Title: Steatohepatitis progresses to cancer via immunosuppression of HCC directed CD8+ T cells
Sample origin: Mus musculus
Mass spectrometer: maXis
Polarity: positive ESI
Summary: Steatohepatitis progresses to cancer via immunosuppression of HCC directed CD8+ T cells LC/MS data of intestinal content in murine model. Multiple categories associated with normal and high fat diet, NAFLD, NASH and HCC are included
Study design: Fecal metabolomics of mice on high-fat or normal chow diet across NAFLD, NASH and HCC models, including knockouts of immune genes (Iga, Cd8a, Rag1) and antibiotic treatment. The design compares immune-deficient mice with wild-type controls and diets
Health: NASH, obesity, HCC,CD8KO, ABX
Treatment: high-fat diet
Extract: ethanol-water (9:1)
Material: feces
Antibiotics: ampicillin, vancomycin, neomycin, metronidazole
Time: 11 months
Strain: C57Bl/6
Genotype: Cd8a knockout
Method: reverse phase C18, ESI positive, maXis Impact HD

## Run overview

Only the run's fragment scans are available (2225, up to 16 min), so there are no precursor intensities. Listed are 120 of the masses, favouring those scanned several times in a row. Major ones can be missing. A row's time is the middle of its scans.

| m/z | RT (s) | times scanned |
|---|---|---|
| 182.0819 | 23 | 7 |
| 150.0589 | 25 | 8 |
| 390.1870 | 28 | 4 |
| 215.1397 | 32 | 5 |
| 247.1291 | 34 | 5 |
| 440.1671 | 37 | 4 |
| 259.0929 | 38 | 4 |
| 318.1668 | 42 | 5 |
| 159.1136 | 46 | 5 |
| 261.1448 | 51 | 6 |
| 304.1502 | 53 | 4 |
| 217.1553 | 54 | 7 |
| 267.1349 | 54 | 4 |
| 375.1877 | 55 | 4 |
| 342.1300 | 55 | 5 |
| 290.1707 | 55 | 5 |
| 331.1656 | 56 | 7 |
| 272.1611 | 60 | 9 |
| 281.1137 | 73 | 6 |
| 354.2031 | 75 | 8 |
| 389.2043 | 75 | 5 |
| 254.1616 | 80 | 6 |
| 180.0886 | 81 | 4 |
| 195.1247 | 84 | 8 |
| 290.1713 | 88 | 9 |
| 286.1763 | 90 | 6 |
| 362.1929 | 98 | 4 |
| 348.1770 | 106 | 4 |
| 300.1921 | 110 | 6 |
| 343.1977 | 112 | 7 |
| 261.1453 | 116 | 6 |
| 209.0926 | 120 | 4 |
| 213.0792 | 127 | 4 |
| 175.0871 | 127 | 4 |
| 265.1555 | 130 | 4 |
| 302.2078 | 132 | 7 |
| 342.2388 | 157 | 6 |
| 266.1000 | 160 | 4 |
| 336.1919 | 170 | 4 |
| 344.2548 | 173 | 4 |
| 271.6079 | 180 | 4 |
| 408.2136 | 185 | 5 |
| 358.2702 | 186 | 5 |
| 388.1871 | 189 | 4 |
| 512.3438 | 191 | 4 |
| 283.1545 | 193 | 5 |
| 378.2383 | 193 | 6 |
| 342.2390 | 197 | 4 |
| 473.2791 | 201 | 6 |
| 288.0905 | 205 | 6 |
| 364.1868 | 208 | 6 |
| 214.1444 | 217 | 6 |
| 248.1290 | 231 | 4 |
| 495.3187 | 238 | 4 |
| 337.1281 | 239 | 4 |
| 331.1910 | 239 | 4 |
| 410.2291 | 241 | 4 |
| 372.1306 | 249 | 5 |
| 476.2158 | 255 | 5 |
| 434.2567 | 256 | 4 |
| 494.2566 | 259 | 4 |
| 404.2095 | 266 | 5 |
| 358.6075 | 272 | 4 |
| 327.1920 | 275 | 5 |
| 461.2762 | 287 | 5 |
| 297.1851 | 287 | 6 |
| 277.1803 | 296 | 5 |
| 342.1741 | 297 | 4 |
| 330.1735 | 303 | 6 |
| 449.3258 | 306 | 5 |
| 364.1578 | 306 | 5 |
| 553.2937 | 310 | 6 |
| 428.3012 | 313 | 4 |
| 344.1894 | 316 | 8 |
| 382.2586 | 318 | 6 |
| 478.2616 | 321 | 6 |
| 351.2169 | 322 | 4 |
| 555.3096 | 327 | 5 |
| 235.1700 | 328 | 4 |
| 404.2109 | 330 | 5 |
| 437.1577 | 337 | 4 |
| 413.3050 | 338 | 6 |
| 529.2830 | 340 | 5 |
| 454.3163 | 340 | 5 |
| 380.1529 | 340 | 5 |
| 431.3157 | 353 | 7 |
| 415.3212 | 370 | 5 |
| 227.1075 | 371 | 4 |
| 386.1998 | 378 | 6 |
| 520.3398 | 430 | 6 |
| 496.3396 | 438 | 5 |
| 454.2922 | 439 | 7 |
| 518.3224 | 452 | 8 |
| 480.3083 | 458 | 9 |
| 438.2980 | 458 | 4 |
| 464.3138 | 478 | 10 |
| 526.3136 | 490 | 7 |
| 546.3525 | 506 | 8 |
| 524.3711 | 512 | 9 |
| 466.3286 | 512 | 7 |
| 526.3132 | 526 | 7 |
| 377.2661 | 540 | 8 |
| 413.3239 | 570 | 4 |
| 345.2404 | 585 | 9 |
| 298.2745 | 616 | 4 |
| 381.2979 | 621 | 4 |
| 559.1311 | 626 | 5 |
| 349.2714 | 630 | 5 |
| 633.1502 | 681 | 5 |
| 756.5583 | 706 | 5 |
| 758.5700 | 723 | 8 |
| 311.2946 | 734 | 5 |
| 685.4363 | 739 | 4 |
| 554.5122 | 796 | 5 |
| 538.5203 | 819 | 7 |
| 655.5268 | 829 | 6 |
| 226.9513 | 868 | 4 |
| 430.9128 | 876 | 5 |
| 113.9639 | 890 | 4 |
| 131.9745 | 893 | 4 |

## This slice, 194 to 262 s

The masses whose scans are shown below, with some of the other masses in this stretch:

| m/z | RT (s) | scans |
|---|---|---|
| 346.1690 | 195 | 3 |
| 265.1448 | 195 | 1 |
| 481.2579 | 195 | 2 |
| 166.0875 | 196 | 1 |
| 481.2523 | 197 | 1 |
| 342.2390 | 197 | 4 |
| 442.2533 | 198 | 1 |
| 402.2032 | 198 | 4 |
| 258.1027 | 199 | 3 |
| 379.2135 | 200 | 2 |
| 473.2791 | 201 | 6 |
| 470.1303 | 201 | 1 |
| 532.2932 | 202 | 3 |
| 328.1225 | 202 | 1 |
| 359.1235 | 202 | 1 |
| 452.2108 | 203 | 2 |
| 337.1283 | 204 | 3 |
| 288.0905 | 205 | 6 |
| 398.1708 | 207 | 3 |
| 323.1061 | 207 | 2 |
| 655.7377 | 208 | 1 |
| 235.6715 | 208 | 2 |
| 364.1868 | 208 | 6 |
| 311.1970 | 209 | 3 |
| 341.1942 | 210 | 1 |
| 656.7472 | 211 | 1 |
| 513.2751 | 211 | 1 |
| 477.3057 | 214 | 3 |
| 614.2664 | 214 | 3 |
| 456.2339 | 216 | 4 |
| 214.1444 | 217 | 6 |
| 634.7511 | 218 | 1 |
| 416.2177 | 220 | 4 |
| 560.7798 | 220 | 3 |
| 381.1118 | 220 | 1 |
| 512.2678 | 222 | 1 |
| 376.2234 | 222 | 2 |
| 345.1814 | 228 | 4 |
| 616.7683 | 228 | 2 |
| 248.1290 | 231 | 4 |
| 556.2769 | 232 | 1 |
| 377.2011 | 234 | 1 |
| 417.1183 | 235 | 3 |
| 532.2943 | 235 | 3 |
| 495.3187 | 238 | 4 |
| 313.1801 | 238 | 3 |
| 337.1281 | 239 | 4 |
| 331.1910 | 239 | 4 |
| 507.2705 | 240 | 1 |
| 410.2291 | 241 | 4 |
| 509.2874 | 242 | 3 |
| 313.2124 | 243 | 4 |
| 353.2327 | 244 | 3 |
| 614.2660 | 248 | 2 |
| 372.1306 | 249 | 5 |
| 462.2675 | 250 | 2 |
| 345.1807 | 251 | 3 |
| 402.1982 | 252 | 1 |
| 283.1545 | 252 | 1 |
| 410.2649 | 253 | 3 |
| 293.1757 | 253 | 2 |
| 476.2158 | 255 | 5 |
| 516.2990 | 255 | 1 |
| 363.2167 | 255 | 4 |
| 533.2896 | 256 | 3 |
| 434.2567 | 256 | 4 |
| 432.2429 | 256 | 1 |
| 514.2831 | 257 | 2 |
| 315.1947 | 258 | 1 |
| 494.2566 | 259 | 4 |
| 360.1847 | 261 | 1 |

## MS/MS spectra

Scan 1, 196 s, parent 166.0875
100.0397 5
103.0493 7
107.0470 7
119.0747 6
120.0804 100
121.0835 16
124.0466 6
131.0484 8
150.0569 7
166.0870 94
Tentative composition C9H12NO2+. This scan alone may not settle the call.
Structure candidates, most likely first:
21% Cinnamic acid, O=C(O)C=Cc1ccccc1 as [M+NH4]+
5% Phenylalanine, NC(Cc1ccccc1)C(=O)O as [M+H]+
74% not listed

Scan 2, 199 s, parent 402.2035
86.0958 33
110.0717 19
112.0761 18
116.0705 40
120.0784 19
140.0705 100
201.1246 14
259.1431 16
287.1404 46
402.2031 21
Ion C21H28N3O5+, likely [M+H]+ of C21H27N3O5; structure open. This scan alone may not settle the call.

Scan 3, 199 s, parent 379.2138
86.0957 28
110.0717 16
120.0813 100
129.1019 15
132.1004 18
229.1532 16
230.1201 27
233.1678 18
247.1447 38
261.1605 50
Low-mass fragments fit 120.0813 C8H10N+, 86.0957 C5H12N+. Possible markers: 120.0813 (phenylalanine immonium), 86.0957 (leucine or isoleucine immonium). Formula: undetermined. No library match.

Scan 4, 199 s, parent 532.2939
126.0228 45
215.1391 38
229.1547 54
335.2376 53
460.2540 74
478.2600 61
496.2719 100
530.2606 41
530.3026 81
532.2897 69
Ion C26H46NO8S+, likely [M+H]+ of C26H45NO8S; structure open. Likely class: Steroids and steroid derivatives.
Structure candidates for C26H45NO8S [M+H]+, most likely first:
16% CC(CCC(=O)NCCS(=O)(=O)O)C1CCC2C3C(O)CC4C(O)C(O)CCC4(C)C3CC(O)C12C
3% CCC12CCC(O)CC1C(O)C(O)C1C3CCC(C(C)CCC(=O)NCCS(=O)(=O)O)C3C(O)CC12
3% CC(CCC(=O)NCCS(=O)(=O)O)C1CCC2C3C(O)C(O)C4CC(O)CCC4(C)C3CC(O)C12C (in silico)
78% not listed

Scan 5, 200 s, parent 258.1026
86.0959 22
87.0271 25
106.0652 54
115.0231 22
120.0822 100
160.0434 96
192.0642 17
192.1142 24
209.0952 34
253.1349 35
Low-mass fragments fit 86.0959 C5H12N+. Possible markers: 86.0959 (leucine or isoleucine immonium). Formula: undetermined. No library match.

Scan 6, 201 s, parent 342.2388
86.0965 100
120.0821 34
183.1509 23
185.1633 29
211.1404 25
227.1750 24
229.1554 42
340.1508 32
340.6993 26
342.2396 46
Composition C17H32N3O4+; not identified further.
Structure candidates for C17H31N3O4 [M+H]+, most likely first:
15% Leu-Leu-Pro, CC(C)CC(N)C(=O)NC(CC(C)C)C(=O)N1CCCC1C(=O)O
10% Leu-Ile-Pro, CCC(C)C(NC(=O)C(N)CC(C)C)C(=O)N1CCCC1C(=O)O
9% Ile-Ile-Pro, CCC(C)C(N)C(=O)NC(C(=O)N1CCCC1C(=O)O)C(C)CC
8% Ile-Leu-Pro, CCC(C)C(N)C(=O)NC(CC(C)C)C(=O)N1CCCC1C(=O)O
58% not listed

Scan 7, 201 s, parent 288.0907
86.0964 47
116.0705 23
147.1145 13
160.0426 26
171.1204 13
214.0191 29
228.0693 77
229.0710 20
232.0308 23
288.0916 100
Precursor loses C2H4O2 to 228.0693. Tentative composition C12H18NO5S+. This scan alone may not settle the call.

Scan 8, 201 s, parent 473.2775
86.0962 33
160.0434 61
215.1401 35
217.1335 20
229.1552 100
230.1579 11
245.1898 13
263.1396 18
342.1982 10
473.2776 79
Ion C25H37N4O5+, likely [M+H]+ of C25H36N4O5; structure open. This scan alone may not settle the call.
Structure candidates for C25H36N4O5 [M+H]+, most likely first:
14% CCC(C)C(NC(=O)C1CCCN1C(=O)C(Cc1ccccc1)NC(=O)C1CCCN1)C(=O)O (in silico)
86% not listed

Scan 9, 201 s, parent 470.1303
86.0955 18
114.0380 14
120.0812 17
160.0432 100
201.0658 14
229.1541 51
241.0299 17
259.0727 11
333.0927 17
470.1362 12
Low-mass fragments fit 120.0812 C8H10N+, 86.0955 C5H12N+. Possible markers: 120.0812 (phenylalanine immonium), 86.0955 (leucine or isoleucine immonium). Formula: undetermined. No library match.

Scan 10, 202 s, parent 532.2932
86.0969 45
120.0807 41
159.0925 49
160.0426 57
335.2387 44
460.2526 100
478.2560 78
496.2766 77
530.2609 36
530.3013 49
Fragments: 496.2766 C26H42NO6S+, 460.2526 C26H38NO4S+. Tentative composition C26H46NO8S+.
Structure candidates for C26H45NO8S [M+H]+, most likely first:
20% CCC12CCC(O)CC1C(O)C(O)C1C3CCC(C(C)CCC(=O)NCCS(=O)(=O)O)C3C(O)CC12
15% CC(CCC(=O)NCCS(=O)(=O)O)C1CCC2C3C(O)CC4C(O)C(O)CCC4(C)C3CC(O)C12C
3% CC(CCC(=O)NCCS(=O)(=O)O)C1CCC2C3C(O)C(O)C4CC(O)CCC4(C)C3CC(O)C12C (in silico)
62% not listed

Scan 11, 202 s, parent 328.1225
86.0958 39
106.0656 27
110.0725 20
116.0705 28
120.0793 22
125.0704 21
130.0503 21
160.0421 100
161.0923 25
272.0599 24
Precursor loses C4H8 to 272.0599. Low-mass fragments fit 116.0705 C5H10NO2+, 106.0656 C7H8N+, 86.0958 C5H12N+. Possible markers: 86.0958 (leucine or isoleucine immonium). Formula: undetermined. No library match.

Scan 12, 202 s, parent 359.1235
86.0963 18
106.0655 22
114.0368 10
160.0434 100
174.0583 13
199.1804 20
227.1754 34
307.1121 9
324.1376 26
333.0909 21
Low-mass fragments fit 106.0655 C7H8N+, 86.0963 C5H12N+. Possible markers: 86.0963 (leucine or isoleucine immonium). Formula: undetermined. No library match.

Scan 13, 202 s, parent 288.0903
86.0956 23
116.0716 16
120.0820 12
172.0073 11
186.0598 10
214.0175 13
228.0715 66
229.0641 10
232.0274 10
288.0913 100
Precursor loses C4H8 to 232.0274. Tentative composition C12H18NO5S+. This scan alone may not settle the call.

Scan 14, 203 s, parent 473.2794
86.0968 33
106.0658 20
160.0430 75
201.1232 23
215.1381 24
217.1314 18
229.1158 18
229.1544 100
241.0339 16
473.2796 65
Tentative composition C25H37N4O5+. This scan alone may not settle the call.
Structure candidates for C25H36N4O5 [M+H]+, most likely first:
10% CCC(C)C(NC(=O)C1CCCN1C(=O)C(Cc1ccccc1)NC(=O)C1CCCN1)C(=O)O (in silico)
90% not listed

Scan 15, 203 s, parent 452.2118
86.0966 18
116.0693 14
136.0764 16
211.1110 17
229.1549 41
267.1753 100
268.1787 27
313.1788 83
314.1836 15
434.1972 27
Low-mass fragments fit 116.0693 C5H10NO2+, 86.0966 C5H12N+. Possible markers: 86.0966 (leucine or isoleucine immonium). Formula: undetermined. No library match.

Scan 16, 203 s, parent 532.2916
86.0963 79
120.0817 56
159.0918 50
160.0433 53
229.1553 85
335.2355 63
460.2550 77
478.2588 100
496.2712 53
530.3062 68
Precursor loses 2 H2O to 496.2712, 3 H2O to 478.2588. Low-mass fragments fit 86.0963 C5H12N+. Possible markers: 86.0963 (leucine or isoleucine immonium). Formula: undetermined. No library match.

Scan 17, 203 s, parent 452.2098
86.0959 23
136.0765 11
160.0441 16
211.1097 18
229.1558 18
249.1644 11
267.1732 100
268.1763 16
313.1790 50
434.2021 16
Precursor loses H2O to 434.2021. Tentative composition C23H34NO6S+. This spectrum alone may not be enough to confirm it.

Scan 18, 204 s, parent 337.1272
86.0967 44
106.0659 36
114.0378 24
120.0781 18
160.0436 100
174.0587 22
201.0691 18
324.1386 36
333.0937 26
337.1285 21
Low-mass fragments fit 86.0967 C5H12N+. Possible markers: 86.0967 (leucine or isoleucine immonium). Formula: undetermined. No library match.

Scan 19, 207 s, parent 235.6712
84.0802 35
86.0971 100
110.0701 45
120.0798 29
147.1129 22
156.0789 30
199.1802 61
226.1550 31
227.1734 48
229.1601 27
Formula: undetermined. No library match.

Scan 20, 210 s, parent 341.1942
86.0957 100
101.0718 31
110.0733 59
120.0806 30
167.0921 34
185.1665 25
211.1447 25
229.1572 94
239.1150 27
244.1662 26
Low-mass fragments fit 101.0718 C4H9N2O+, 86.0957 C5H12N+. Possible markers: 86.0957 (leucine or isoleucine immonium). Formula: undetermined. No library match.

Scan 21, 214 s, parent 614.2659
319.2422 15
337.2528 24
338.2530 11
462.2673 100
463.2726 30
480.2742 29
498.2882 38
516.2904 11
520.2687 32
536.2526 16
Precursor loses H3PO4 to 516.2904. Formula: undetermined. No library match.

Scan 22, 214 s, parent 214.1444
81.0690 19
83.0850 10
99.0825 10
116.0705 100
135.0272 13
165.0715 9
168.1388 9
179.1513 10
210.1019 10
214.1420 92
Ion C11H20NO3+, likely [M+H]+ of C11H19NO3; structure open.
Structure candidates for C11H19NO3 [M+H]+, most likely first:
10% 1-(4-methylpentanoyl)pyrrolidine-2-carboxylic acid, CC(C)CCC(=O)N1CCCC1C(=O)O (in silico)
4% 1-hexanoylpyrrolidine-2-carboxylic acid, CCCCCC(=O)N1CCCC1C(=O)O
86% not listed

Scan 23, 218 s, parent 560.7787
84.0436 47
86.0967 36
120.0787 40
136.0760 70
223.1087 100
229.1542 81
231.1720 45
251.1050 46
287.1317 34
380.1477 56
Low-mass fragments fit 86.0967 C5H12N+. Possible markers: 86.0967 (leucine or isoleucine immonium). Formula: undetermined. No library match.

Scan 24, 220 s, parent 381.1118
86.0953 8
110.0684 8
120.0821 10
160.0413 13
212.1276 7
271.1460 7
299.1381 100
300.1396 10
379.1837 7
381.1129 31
Low-mass fragments fit 86.0953 C5H12N+. Formula: undetermined. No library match.

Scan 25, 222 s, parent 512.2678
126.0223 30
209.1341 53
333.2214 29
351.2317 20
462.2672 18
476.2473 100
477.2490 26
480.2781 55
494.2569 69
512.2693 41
Composition C26H42NO7S+; not identified further.

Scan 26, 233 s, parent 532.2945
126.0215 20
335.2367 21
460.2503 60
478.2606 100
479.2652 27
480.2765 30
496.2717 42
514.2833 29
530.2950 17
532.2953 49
Ion C26H46NO8S+, likely [M+H]+ of C26H45NO8S; structure open.

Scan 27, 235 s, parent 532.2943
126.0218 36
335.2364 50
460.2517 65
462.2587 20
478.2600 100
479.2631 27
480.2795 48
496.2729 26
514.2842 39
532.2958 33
Fragments: 514.2842 C26H44NO7S+, 478.2600 C26H40NO5S+, 460.2517 C26H38NO4S+, 335.2364 C24H31O+. Ion C26H46NO8S+, likely [M+H]+ of C26H45NO8S; structure open.

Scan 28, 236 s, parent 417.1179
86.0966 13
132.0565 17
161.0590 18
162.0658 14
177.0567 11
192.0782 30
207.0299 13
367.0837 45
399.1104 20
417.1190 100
Precursor loses H2O to 399.1104. Tentative formulas, best first: C18H21F3N2O4P+ 0.86. If right, neutral C18H20F3N2O4P, [M+H]+. Assuming C18H21F3N2O4P+: assigned ions: 399.1104 C18H19F3N2O3P+, 192.0782 C7H15NO3P+, 86.0966 C5H12N+. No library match.

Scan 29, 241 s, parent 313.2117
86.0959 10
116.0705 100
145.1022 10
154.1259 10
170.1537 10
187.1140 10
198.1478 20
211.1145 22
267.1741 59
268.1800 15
Fragments: 198.1478 C11H20NO2+, 145.1022 C11H13+, 116.0705 C5H10NO2+, 86.0959 C5H12N+. Ion C16H29N2O4+, likely [M+H]+ of C16H28N2O4; structure open.

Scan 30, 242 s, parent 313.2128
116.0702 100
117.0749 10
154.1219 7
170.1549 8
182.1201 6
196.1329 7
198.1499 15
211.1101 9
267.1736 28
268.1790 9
Ion C16H29N2O4+, likely [M+H]+ of C16H28N2O4; structure open.

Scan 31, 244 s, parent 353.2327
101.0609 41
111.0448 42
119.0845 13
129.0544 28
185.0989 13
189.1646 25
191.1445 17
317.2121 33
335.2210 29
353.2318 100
Peaks explained: 335.2210 C20H31O4+, 317.2121 C20H29O3+, 189.1646 C14H21+, 129.0544 C6H9O3+, 111.0448 C6H7O2+, 101.0609 C5H9O2+. Composition C20H33O5+; not identified further.

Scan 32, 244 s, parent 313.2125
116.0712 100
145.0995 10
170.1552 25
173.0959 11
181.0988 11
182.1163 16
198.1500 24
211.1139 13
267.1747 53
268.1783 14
Ion C16H29N2O4+, likely [M+H]+ of C16H28N2O4; structure open.

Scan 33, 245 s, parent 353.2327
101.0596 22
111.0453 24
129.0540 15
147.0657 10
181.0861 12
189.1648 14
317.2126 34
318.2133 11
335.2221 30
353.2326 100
Peaks explained: 335.2221 C20H31O4+, 317.2126 C20H29O3+, 111.0453 C6H7O2+. Composition C20H33O5+; not identified further.

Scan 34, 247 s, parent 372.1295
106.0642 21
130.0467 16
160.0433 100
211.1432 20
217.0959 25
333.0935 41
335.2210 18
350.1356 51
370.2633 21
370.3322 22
Formula: undetermined. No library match.

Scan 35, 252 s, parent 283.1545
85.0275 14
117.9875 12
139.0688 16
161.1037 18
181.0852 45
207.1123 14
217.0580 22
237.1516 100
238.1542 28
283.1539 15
Tentative composition C15H23O5+.

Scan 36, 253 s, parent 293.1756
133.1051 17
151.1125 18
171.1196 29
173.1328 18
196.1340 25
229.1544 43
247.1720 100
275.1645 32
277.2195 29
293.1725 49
Precursor loses H2O to 275.1645, CH2O2 to 247.1720. Formula: undetermined. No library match.

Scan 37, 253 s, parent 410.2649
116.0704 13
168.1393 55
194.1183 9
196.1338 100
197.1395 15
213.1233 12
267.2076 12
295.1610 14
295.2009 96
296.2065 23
Ion C21H36N3O5+, likely [M+H]+ of C21H35N3O5; structure open.

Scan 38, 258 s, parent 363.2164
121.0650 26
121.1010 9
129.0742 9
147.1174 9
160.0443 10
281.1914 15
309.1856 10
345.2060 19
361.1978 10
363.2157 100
Precursor loses H2O to 345.2060, 3 H2O to 309.1856. [M+H]+ of C21H30O5; a weak lead is Hydrocortisone, CC12CCC(=O)C=C1CCC1C2C(O)CC2(C)C1CCC2(O)C(=O)CO or something close to it.
Structure candidates for C21H30O5 [M+H]+, most likely first:
34% Hydrocortisone, CC12CCC(=O)C=C1CCC1C2C(O)CC2(C)C1CCC2(O)C(=O)CO
18% 18-hydroxycorticosterone, CC12CCC(=O)C=C1CCC1C2C(O)CC2(CO)C(C(=O)CO)CCC12
5% 17,19,21-Trihydroxypregn-4-ene-3,20-dione, CC12CCC3C(CCC4=CC(=O)CCC43CO)C1CCC2(O)C(=O)CO
4% CC12CCC(=O)C=C1CCC1C2C(O)CC2(C)C1CCC21OC1(O)CO
3% CC12CCC(=O)C=C1CCC1C2C(O)CC2(C)C1CCCC2(O)C(=O)O
36% not listed

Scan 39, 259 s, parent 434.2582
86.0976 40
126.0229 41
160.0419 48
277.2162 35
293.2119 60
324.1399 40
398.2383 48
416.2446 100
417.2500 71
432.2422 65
Precursor loses H2O to 416.2446, 2 H2O to 398.2383. Low-mass fragments fit 86.0976 C5H12N+. Possible markers: 86.0976 (leucine or isoleucine immonium). Formula: undetermined. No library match.

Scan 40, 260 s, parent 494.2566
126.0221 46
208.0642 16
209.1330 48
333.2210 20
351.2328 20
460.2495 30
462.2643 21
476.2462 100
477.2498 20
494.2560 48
Tentative composition C26H40NO6S+.

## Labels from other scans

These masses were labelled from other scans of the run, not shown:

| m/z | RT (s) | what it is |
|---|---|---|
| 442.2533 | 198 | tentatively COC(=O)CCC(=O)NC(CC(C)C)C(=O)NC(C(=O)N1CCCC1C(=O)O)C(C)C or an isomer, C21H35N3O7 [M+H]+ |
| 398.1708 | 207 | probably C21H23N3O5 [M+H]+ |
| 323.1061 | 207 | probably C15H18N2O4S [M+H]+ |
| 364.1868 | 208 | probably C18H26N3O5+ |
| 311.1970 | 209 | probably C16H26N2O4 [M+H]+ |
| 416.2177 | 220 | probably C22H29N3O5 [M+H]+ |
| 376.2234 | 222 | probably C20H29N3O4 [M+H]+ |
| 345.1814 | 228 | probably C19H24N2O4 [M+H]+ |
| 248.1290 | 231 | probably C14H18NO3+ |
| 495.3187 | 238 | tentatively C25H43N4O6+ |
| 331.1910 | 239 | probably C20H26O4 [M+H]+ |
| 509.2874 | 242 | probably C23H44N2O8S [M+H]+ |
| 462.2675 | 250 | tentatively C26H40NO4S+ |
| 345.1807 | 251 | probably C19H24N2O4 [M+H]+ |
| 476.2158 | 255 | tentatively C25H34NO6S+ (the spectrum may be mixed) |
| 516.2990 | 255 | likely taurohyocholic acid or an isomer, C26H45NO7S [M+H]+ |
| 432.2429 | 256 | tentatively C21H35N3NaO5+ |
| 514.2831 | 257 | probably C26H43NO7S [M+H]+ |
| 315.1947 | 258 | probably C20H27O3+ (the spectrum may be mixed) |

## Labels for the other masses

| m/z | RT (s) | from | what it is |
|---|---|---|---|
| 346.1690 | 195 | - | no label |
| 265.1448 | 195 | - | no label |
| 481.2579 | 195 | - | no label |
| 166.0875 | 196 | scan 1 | tentatively C9H12NO2+ |
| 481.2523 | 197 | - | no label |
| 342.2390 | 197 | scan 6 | C17H32N3O4+ |
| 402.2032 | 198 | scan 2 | probably C21H27N3O5 [M+H]+ |
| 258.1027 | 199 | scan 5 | no label |
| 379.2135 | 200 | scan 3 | no label |
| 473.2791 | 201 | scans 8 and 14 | probably C25H36N4O5 [M+H]+ |
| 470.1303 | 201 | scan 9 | no label |
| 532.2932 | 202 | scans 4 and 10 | probably C26H45NO8S [M+H]+ |
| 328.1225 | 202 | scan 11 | no label |
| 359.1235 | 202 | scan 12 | no label |
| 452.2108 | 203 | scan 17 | tentatively C23H34NO6S+ |
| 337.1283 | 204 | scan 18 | no label |
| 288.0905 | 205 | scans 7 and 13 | tentatively C12H18NO5S+ |
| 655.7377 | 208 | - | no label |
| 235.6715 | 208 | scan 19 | no label |
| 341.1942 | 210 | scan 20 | no label |
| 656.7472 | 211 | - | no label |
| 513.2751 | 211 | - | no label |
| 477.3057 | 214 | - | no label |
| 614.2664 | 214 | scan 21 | no label |
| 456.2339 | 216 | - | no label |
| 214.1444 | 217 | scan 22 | probably C11H19NO3 [M+H]+ |
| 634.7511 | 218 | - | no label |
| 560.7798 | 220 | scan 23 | no label |
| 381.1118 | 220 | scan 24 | no label |
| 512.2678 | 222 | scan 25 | C26H42NO7S+ |
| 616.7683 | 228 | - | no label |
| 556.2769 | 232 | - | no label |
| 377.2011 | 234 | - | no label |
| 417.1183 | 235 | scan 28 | no label |
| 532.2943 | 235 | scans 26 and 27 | probably C26H45NO8S [M+H]+ |
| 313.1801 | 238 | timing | probably [M+H-H2O]+ of the molecule that gives 331.1910 (C20H26O4) |
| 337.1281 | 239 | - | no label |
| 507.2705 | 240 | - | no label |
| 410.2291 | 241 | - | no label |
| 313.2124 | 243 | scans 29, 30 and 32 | probably C16H28N2O4 [M+H]+ |
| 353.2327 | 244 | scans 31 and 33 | C20H33O5+ |
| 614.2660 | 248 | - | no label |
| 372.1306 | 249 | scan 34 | no label |
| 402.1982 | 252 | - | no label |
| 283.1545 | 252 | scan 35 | tentatively C15H23O5+ |
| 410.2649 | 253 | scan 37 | probably C21H35N3O5 [M+H]+ |
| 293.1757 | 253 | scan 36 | no label |
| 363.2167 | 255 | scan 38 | tentatively Hydrocortisone or an isomer, C21H30O5 [M+H]+ |
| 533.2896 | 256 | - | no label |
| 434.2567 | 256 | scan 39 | no label |
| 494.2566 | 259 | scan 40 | tentatively C26H40NO6S+ |
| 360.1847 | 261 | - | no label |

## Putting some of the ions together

- At 239 s, 2 masses probably come from one molecule, C20H26O4: 331.1910 [M+H]+ and 313.1801 [M+H-H2O]+.